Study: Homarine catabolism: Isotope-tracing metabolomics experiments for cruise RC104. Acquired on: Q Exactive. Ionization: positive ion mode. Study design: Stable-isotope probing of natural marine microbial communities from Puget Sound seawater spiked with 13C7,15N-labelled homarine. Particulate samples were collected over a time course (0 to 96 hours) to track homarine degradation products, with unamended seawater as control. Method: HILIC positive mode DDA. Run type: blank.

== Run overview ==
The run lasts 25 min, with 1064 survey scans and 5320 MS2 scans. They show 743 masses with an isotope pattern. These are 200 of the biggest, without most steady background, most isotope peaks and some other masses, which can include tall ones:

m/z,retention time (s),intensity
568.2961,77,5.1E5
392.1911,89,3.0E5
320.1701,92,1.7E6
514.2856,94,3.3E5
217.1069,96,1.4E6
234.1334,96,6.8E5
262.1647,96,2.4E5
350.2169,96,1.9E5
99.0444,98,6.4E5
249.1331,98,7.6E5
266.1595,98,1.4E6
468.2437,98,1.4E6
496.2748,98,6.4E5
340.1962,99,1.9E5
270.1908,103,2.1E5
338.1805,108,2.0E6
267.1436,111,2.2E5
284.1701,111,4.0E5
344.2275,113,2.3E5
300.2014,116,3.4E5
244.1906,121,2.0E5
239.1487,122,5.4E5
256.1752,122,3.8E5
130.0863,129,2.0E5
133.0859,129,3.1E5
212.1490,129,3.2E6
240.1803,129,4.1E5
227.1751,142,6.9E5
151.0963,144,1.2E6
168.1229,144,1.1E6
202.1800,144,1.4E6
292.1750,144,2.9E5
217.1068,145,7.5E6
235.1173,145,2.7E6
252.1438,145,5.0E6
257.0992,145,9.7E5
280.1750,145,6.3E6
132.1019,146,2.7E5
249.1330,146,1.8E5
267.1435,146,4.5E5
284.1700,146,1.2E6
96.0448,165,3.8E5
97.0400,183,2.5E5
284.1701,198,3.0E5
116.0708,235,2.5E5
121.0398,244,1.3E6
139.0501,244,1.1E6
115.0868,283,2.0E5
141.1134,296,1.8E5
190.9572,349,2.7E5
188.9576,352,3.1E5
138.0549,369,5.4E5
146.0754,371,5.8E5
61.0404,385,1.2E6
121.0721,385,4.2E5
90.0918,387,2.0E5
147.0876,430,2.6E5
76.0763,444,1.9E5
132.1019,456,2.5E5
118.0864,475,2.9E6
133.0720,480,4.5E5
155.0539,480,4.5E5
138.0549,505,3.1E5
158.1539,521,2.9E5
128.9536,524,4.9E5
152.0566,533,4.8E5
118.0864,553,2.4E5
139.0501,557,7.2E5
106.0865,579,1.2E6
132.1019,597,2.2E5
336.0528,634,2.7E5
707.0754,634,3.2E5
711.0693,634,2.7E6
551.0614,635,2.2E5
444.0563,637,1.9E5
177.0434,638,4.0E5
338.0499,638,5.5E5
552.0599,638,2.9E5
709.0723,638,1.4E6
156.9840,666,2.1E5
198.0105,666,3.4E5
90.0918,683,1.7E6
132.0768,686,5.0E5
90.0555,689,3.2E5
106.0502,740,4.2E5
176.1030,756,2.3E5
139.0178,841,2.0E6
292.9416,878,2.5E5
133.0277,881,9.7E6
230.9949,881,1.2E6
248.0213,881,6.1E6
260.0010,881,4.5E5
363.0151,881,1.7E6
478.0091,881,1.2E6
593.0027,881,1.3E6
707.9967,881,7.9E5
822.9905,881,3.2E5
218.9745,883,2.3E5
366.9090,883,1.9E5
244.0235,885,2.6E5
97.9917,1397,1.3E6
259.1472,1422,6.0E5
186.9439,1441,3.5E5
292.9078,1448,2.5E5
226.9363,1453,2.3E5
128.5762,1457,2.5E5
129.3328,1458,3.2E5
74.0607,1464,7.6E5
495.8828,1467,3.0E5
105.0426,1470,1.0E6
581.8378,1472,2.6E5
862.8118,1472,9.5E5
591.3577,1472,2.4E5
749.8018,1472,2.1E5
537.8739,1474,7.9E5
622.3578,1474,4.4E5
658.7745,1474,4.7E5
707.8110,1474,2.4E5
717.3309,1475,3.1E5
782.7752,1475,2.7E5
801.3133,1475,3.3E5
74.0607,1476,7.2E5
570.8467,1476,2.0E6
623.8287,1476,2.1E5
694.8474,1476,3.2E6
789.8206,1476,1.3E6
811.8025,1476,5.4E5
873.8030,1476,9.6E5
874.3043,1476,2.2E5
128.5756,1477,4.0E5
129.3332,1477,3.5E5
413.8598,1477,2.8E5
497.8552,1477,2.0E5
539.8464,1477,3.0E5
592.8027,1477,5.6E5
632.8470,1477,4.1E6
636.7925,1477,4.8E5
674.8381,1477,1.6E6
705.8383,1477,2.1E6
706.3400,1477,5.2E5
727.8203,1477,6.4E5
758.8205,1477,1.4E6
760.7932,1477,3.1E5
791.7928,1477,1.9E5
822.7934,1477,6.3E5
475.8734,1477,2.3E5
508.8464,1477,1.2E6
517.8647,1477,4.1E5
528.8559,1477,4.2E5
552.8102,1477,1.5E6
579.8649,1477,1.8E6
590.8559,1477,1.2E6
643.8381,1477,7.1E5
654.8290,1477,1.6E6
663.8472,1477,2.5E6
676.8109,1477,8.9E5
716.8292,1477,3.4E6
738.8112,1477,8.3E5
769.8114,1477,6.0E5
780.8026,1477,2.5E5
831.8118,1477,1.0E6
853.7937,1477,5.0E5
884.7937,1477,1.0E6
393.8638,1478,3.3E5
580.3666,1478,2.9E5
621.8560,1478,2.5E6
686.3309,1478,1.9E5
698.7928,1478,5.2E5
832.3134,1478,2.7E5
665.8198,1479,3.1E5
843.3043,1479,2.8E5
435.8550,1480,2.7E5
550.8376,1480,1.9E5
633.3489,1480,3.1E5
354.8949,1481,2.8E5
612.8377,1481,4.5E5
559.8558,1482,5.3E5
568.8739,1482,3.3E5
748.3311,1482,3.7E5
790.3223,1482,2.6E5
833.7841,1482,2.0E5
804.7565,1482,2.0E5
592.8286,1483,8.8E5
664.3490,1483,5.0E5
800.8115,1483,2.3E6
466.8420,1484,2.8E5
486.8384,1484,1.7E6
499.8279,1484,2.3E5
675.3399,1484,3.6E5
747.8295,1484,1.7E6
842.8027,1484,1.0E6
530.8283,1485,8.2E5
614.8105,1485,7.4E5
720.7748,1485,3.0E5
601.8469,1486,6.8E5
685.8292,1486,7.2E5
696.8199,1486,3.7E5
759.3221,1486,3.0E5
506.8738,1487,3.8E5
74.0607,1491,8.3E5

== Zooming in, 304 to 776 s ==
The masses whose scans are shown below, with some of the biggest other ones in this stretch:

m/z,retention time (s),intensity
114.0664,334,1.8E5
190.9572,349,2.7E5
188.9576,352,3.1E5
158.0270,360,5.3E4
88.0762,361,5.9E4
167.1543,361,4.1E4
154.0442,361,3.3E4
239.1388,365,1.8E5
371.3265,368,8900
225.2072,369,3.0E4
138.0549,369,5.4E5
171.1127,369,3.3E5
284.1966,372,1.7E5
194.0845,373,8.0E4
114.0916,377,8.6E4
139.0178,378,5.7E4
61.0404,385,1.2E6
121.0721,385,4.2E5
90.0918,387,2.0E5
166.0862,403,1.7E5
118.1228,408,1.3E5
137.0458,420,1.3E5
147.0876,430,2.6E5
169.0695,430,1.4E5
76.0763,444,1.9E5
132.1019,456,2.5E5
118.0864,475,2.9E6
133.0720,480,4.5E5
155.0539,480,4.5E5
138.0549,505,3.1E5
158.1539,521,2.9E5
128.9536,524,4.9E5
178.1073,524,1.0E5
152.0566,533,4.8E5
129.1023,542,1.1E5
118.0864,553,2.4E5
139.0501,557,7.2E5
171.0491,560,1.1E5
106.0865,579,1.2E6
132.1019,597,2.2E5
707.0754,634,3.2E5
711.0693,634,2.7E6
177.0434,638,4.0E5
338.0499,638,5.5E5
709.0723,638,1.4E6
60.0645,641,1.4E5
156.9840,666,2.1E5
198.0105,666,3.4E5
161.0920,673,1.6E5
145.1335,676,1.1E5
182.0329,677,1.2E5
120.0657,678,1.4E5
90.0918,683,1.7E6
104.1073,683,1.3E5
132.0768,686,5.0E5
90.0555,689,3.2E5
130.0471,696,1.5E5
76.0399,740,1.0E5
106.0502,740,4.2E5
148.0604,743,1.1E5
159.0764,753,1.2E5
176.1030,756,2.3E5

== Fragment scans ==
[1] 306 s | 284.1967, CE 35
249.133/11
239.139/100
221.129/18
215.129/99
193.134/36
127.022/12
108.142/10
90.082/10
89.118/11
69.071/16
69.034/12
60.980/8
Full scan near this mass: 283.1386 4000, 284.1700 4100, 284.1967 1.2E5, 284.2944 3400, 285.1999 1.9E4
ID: Ion formula probably C14H26N3O3+. A better scan would help confirm this.

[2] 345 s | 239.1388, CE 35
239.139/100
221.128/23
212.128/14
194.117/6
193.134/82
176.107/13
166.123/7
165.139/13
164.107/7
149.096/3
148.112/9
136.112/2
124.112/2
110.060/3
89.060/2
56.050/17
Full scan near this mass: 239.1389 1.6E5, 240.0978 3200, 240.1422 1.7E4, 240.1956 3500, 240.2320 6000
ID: Composition C12H19N2O3+; not identified further. Estimated probability 0.98. Likely class: Carboxylic acids and derivatives.
Assigned peaks:
- 56.050 C3H6N+
- 148.112 C10H14N+
- 164.107 C10H14NO+
- 165.139 C10H17N2+
- 166.123 C10H16NO+
- 176.107 C11H14NO+
- 193.134 C11H17N2O+
- 194.117 C11H16NO2+
- 212.128 C11H18NO3+
- 221.128 C12H17N2O2+
- 239.139 C12H19N2O3+ precursor
Structure candidates for C12H18N2O3 [M+H]+, most likely first:
- O=C(O)C1C2CNCC(C2)C2CCCC(=O)N21: 0.04
- 2-amino-6-(2-formyl-5-methylpyrrol-1-yl)hexanoic acid, Cc1ccc(C=O)n1CCCCC(N)C(=O)O (in silico): 0.04
- O=C(O)C1CC2(CN1)CC1(CCCC1)NC2=O: 0.03
- something else: 0.89

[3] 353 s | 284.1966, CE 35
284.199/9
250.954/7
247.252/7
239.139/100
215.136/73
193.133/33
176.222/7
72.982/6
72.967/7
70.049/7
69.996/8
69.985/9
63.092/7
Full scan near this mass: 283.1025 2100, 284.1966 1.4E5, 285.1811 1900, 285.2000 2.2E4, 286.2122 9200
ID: Ion formula probably C14H26N3O3+. A better scan would help confirm this. Estimated probability 0.86.
Assigned peaks:
- 193.133 C11H17N2O+
- 239.139 C12H19N2O3+
- 284.199 C14H26N3O3+ precursor

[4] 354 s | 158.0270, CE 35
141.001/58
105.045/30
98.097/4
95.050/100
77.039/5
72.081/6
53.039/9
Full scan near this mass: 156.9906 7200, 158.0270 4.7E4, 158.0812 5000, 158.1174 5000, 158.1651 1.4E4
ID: Composition C6H8NO2S+; not identified further. Estimated probability 1.00. Likely class: Benzene and substituted derivatives.
Assigned peaks:
- 53.039 C4H5+
- 77.039 C6H5+
- 95.050 C6H7O+
- 141.001 C6H5O2S+

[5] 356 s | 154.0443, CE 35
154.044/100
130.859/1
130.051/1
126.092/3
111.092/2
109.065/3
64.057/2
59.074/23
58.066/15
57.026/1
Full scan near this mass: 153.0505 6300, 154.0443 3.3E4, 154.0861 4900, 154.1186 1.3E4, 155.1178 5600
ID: Fragments with one fitting formula: 109.065 C7H9O+.

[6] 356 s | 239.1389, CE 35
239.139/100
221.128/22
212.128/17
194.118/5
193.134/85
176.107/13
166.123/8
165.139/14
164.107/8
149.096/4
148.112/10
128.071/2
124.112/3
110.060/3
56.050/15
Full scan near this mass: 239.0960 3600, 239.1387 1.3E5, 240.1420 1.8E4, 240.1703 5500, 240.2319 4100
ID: Composition C12H19N2O3+; not identified further. Estimated probability 0.98. Likely class: Carboxylic acids and derivatives.
Assigned peaks:
- 56.050 C3H6N+
- 148.112 C10H14N+
- 149.096 C10H13O+
- 164.107 C10H14NO+
- 165.139 C10H17N2+
- 166.123 C10H16NO+
- 176.107 C11H14NO+
- 193.134 C11H17N2O+
- 194.118 C11H16NO2+
- 212.128 C11H18NO3+
- 221.128 C12H17N2O2+
- 239.139 C12H19N2O3+ precursor

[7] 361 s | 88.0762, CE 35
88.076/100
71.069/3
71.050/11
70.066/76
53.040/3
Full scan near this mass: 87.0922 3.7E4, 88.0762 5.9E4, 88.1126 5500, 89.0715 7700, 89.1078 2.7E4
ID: Composition C4H10NO+; not identified further. Estimated probability 0.91.
Assigned peaks:
- 70.066 C4H8N+
- 71.050 C4H7O+
- 88.076 C4H10NO+ precursor
Structure candidates for C4H9NO [M+H]+, most likely first:
- 3-methylazetidin-2-ol, CC1CNC1O: 0.07
- 3-aminobut-3-en-2-ol, C=C(N)C(C)O: 0.07
- 2-(1-Aziridinyl)ethanol, OCCN1CC1: 0.06
- 2-aminobut-3-en-2-ol, C=CC(C)(N)O: 0.04
- something else: 0.76

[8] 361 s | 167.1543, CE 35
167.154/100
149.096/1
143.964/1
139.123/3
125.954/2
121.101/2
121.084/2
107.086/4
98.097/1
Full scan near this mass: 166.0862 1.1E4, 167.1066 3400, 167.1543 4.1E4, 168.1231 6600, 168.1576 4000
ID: Composition C10H19N2+; not identified further. Estimated probability 0.93.
Assigned peaks:
- 98.097 C6H12N+
- 107.086 C8H11+
- 121.101 C9H13+
- 139.123 C8H15N2+
- 167.154 C10H19N2+ precursor

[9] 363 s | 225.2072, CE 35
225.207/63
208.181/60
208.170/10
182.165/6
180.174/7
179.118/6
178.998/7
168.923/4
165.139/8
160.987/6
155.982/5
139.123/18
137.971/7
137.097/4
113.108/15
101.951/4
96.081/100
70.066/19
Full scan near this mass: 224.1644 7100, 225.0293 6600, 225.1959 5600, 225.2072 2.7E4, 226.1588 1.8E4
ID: C12H25N4+; most likely C12H24N4 as [M+H]+. No structure assigned. Estimated probability 0.91.
Assigned peaks:
- 70.066 C4H8N+
- 96.081 C6H10N+
- 113.108 C6H13N2+
- 139.123 C8H15N2+
- 165.139 C10H17N2+
- 182.165 C10H20N3+
- 208.181 C12H22N3+
- 225.207 C12H25N4+ precursor
Structure candidates for C12H24N4 [M+H]+, most likely first:
- CC1CC2NC(C)NC3NC(C)CC(N1)C23: 0.14
- 5,12-dimethyl-1,4,8,11-tetrazacyclotetradeca-4,11-diene, CC1=NCCNCCC(C)=NCCNCC1: 0.10
- CC1CC2NC(C)CC3NC(C)CC(N1)N32: 0.04
- something else: 0.72

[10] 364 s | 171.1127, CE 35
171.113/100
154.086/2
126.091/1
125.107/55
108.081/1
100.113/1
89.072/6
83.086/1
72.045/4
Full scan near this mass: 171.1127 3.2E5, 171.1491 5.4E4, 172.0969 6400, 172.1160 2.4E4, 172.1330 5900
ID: C8H15N2O2+; most likely C8H14N2O2 as [M+H]+. No structure assigned. Estimated probability 0.85. Likely class: Carboxylic acids and derivatives.
Assigned peaks:
- 72.045 C3H6NO+
- 89.072 C3H9N2O+
- 125.107 C7H13N2+
- 171.113 C8H15N2O2+ precursor

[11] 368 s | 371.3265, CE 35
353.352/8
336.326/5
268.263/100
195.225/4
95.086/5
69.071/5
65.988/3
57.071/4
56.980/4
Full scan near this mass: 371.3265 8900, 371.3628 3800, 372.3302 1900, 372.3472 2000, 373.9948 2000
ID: Composition C21H43N2O3+; not identified further. Estimated probability 1.00.
Assigned peaks:
- 69.071 C5H9+
- 95.086 C7H11+
- 268.263 C17H34NO+

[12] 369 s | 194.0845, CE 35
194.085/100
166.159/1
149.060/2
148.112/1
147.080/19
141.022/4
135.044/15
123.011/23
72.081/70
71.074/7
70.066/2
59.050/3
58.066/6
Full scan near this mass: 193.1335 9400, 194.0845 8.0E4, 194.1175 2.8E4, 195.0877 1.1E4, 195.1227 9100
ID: Ion formula probably C7H16NO3S+. Estimated probability 0.77.
Assigned peaks:
- 58.066 C3H8N+
- 59.050 C3H7O+
- 72.081 C4H10N+
- 123.011 C3H7O3S+
- 194.085 C7H16NO3S+ precursor

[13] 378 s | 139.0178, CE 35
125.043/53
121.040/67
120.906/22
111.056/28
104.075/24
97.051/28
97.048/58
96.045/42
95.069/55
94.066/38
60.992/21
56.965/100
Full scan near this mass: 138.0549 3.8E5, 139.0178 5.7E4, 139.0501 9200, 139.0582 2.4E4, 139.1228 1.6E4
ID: No annotation. The spectrum may be mixed.

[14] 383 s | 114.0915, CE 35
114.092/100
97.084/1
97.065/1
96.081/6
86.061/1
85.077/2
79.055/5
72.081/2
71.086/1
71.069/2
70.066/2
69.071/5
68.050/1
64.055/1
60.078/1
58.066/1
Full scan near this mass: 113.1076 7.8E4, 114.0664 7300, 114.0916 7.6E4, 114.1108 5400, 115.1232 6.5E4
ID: C6H12NO+; most likely C6H11NO as [M+H]+. No structure assigned. Estimated probability 0.78.
Assigned peaks:
- 58.066 C3H8N+
- 68.050 C4H6N+
- 69.071 C5H9+
- 70.066 C4H8N+
- 71.086 C5H11+
- 72.081 C4H10N+
- 79.055 C6H7+
- 86.061 C4H8NO+
- 96.081 C6H10N+
- 97.065 C6H9O+
- 114.092 C6H12NO+ precursor
Structure candidates for C6H13NO2 [M+H-H2O]+, most likely first:
- Aminocaproic acid, NCCCCCC(=O)O: 0.08
- Leucine, CC(C)CC(N)C(=O)O: 0.03
- something else: 0.89

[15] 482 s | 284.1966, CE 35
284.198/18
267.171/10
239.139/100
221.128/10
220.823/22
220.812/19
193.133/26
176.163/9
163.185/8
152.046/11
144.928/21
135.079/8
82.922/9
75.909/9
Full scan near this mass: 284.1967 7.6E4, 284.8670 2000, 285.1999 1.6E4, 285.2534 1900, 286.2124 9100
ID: Ion formula probably C14H26N3O3+. Estimated probability 0.86.
Assigned peaks:
- 152.046 C6H6N3O2+
- 193.133 C11H17N2O+
- 221.128 C12H17N2O2+
- 239.139 C12H19N2O3+
- 267.171 C14H23N2O3+
- 284.198 C14H26N3O3+ precursor

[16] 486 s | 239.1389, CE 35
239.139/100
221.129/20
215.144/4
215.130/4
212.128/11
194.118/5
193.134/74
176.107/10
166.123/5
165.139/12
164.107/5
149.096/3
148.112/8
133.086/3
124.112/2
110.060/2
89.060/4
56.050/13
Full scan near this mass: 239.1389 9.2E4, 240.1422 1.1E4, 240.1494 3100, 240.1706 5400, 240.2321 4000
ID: Composition C12H19N2O3+; not identified further. Estimated probability 0.98. Likely class: Carboxylic acids and derivatives.
Assigned peaks:
- 56.050 C3H6N+
- 148.112 C10H14N+
- 164.107 C10H14NO+
- 165.139 C10H17N2+
- 166.123 C10H16NO+
- 176.107 C11H14NO+
- 193.134 C11H17N2O+
- 194.118 C11H16NO2+
- 212.128 C11H18NO3+
- 221.129 C12H17N2O2+
- 239.139 C12H19N2O3+ precursor

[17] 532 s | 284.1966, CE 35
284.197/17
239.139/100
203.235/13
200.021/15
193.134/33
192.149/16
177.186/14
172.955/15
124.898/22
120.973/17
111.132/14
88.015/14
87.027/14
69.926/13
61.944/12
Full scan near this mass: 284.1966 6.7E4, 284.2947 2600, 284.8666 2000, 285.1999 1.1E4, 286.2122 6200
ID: Precursor loses C2H7N to 239.139, C3H9NO2 to 193.134.

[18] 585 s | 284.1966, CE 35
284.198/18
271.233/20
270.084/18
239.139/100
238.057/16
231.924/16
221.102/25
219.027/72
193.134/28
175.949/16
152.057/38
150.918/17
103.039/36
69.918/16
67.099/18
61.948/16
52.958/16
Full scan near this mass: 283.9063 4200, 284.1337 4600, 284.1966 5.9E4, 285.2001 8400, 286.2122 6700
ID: Ion formula probably C14H26N3O3+. The call may need more than this one scan.

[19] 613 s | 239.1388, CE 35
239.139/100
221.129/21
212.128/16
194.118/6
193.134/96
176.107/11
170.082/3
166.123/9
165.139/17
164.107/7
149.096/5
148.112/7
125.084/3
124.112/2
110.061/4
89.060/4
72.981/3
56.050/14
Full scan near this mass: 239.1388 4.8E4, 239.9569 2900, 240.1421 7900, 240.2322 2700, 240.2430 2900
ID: Composition C12H19N2O3+; not identified further. Estimated probability 0.98. Likely class: Carboxylic acids and derivatives.
Assigned peaks:
- 56.050 C3H6N+
- 110.061 C6H8NO+
- 148.112 C10H14N+
- 149.096 C10H13O+
- 164.107 C10H14NO+
- 165.139 C10H17N2+
- 166.123 C10H16NO+
- 176.107 C11H14NO+
- 193.134 C11H17N2O+
- 194.118 C11H16NO2+
- 212.128 C11H18NO3+
- 221.129 C12H17N2O2+
- 239.139 C12H19N2O3+ precursor
Structure candidates for C12H18N2O3 [M+H]+, most likely first:
- O=C(O)C1C2CNCC(C2)C2CCCC(=O)N21: 0.04
- 2-amino-6-(2-formyl-5-methylpyrrol-1-yl)hexanoic acid, Cc1ccc(C=O)n1CCCCC(N)C(=O)O (in silico): 0.04
- O=C(O)C1CC2(CN1)CC1(CCCC1)NC2=O: 0.03
- something else: 0.89

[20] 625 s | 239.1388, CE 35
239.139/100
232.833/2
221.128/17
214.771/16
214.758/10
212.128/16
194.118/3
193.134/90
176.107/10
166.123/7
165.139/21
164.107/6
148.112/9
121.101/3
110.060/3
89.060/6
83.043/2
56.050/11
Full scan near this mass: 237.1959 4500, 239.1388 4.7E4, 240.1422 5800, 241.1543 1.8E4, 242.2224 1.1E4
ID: Composition C12H19N2O3+; not identified further. Estimated probability 0.98. Likely class: Carboxylic acids and derivatives.
Assigned peaks:
- 56.050 C3H6N+
- 148.112 C10H14N+
- 164.107 C10H14NO+
- 165.139 C10H17N2+
- 166.123 C10H16NO+
- 176.107 C11H14NO+
- 193.134 C11H17N2O+
- 212.128 C11H18NO3+
- 221.128 C12H17N2O2+
- 239.139 C12H19N2O3+ precursor
Structure candidates for C12H18N2O3 [M+H]+, most likely first:
- O=C(O)C1C2CNCC(C2)C2CCCC(=O)N21: 0.04
- 2-amino-6-(2-formyl-5-methylpyrrol-1-yl)hexanoic acid, Cc1ccc(C=O)n1CCCCC(N)C(=O)O (in silico): 0.04
- O=C(O)C1CC2(CN1)CC1(CCCC1)NC2=O: 0.03
- something else: 0.89

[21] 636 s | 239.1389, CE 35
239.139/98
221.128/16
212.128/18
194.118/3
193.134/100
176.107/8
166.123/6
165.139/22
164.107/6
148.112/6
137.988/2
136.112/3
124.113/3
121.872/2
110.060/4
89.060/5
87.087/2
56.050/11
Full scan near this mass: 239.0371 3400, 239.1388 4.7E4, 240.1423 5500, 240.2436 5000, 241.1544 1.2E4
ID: Composition C12H19N2O3+; not identified further. Estimated probability 0.98. Likely class: Carboxylic acids and derivatives.
Assigned peaks:
- 56.050 C3H6N+
- 148.112 C10H14N+
- 164.107 C10H14NO+
- 165.139 C10H17N2+
- 166.123 C10H16NO+
- 176.107 C11H14NO+
- 193.134 C11H17N2O+
- 212.128 C11H18NO3+
- 221.128 C12H17N2O2+
- 239.139 C12H19N2O3+ precursor
Structure candidates for C12H18N2O3 [M+H]+, most likely first:
- O=C(O)C1C2CNCC(C2)C2CCCC(=O)N21: 0.04
- 2-amino-6-(2-formyl-5-methylpyrrol-1-yl)hexanoic acid, Cc1ccc(C=O)n1CCCCC(N)C(=O)O (in silico): 0.04
- O=C(O)C1CC2(CN1)CC1(CCCC1)NC2=O: 0.03
- something else: 0.89

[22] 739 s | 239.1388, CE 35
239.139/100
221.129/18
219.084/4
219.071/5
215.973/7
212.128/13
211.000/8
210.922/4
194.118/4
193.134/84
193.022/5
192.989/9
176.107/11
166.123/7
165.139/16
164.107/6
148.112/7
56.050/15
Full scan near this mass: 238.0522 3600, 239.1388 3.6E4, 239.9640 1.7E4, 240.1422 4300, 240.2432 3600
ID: Composition C12H19N2O3+; not identified further. Estimated probability 0.97.
Assigned peaks:
- 56.050 C3H6N+
- 148.112 C10H14N+
- 164.107 C10H14NO+
- 165.139 C10H17N2+
- 166.123 C10H16NO+
- 176.107 C11H14NO+
- 193.134 C11H17N2O+
- 194.118 C11H16NO2+
- 212.128 C11H18NO3+
- 221.129 C12H17N2O2+
- 239.139 C12H19N2O3+ precursor

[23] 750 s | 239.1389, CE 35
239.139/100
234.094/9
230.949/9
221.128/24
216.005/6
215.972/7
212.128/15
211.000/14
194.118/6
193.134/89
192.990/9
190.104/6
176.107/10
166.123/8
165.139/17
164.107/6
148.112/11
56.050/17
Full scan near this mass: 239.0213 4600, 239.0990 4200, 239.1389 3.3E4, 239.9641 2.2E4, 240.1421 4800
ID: Composition C12H19N2O3+; not identified further. Estimated probability 0.97.
Assigned peaks:
- 56.050 C3H6N+
- 148.112 C10H14N+
- 164.107 C10H14NO+
- 165.139 C10H17N2+
- 166.123 C10H16NO+
- 176.107 C11H14NO+
- 193.134 C11H17N2O+
- 194.118 C11H16NO2+
- 212.128 C11H18NO3+
- 221.128 C12H17N2O2+
- 239.139 C12H19N2O3+ precursor

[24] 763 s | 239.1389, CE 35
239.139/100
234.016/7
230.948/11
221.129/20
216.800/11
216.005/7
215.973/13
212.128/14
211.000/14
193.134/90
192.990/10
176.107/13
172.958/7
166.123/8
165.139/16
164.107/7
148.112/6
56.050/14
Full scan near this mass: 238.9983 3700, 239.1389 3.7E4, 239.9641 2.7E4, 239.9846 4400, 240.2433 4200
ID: Composition C12H19N2O3+; not identified further. Estimated probability 0.97.
Assigned peaks:
- 56.050 C3H6N+
- 148.112 C10H14N+
- 164.107 C10H14NO+
- 165.139 C10H17N2+
- 166.123 C10H16NO+
- 176.107 C11H14NO+
- 193.134 C11H17N2O+
- 212.128 C11H18NO3+
- 221.129 C12H17N2O2+
- 239.139 C12H19N2O3+ precursor

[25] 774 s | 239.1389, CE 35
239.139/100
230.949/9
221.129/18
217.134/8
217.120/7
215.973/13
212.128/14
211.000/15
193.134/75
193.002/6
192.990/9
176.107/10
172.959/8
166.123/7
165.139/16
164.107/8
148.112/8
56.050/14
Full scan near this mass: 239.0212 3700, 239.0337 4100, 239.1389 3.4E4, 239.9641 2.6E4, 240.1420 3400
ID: Composition C12H19N2O3+; not identified further. Estimated probability 0.97.
Assigned peaks:
- 56.050 C3H6N+
- 148.112 C10H14N+
- 164.107 C10H14NO+
- 165.139 C10H17N2+
- 166.123 C10H16NO+
- 176.107 C11H14NO+
- 193.134 C11H17N2O+
- 212.128 C11H18NO3+
- 221.129 C12H17N2O2+
- 239.139 C12H19N2O3+ precursor

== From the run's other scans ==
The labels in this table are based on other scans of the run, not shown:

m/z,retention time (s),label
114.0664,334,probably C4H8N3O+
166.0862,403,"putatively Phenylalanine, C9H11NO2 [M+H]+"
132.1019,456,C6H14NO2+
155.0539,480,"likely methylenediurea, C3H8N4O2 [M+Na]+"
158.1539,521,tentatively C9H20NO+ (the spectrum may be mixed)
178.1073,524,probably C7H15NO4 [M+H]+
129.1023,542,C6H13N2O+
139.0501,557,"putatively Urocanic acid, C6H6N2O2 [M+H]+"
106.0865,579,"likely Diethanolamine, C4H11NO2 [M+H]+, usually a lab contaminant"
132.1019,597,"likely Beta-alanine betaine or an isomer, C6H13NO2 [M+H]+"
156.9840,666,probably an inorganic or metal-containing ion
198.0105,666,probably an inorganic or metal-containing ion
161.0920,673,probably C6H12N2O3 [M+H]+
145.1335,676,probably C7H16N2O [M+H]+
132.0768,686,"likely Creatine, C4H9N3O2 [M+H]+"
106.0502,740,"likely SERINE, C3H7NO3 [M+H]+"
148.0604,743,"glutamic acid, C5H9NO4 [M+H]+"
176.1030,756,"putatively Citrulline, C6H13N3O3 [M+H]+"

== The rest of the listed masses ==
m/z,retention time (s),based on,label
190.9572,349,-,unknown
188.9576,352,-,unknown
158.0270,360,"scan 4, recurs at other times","C6H8NO2S+ (perhaps background, or a peak's tail)"
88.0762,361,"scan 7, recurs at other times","C4H10NO+ (perhaps background, or a peak's tail)"
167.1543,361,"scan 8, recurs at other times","C10H19N2+ (perhaps background, or a peak's tail)"
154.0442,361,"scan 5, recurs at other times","unknown (perhaps background, or a peak's tail)"
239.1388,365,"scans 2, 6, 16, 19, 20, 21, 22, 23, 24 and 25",C12H19N2O3+
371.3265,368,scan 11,C21H43N2O3+
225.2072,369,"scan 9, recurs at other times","probably C12H24N4 [M+H]+ (perhaps background, or a peak's tail)"
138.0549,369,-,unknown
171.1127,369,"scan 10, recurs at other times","probably C8H14N2O2 [M+H]+ (perhaps background, or a peak's tail)"
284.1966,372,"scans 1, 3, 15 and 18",tentatively C14H26N3O3+
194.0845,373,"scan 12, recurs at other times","tentatively C7H16NO3S+ (perhaps background, or a peak's tail)"
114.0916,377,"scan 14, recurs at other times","probably C6H11NO [M+H]+ (perhaps background, or a peak's tail)"
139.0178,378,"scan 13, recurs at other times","unknown (perhaps background, or a peak's tail)"
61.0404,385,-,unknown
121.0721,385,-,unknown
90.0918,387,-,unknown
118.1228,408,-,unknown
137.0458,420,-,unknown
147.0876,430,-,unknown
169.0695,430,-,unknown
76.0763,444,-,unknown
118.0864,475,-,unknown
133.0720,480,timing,probably [M+H]+ of the molecule that gives 155.0539 (likely methylenediurea)
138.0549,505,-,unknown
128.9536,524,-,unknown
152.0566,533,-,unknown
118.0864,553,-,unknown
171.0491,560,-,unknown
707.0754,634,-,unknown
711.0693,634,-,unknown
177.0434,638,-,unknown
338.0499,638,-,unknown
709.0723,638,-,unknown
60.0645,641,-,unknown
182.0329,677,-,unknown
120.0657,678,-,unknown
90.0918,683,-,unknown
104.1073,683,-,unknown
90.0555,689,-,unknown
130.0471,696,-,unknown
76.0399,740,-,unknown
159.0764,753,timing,probably [M+H-NH3]+ of the molecule that gives 176.1030 (putatively Citrulline)

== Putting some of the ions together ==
- At 480 s, 2 masses probably come from one molecule, likely methylenediurea (C3H8N4O2): 155.0539 [M+Na]+ and 133.0720 [M+H]+.
- At 756 s, 2 masses probably come from one molecule, putatively Citrulline (C6H13N3O3): 176.1030 [M+H]+ and 159.0764 [M+H-NH3]+.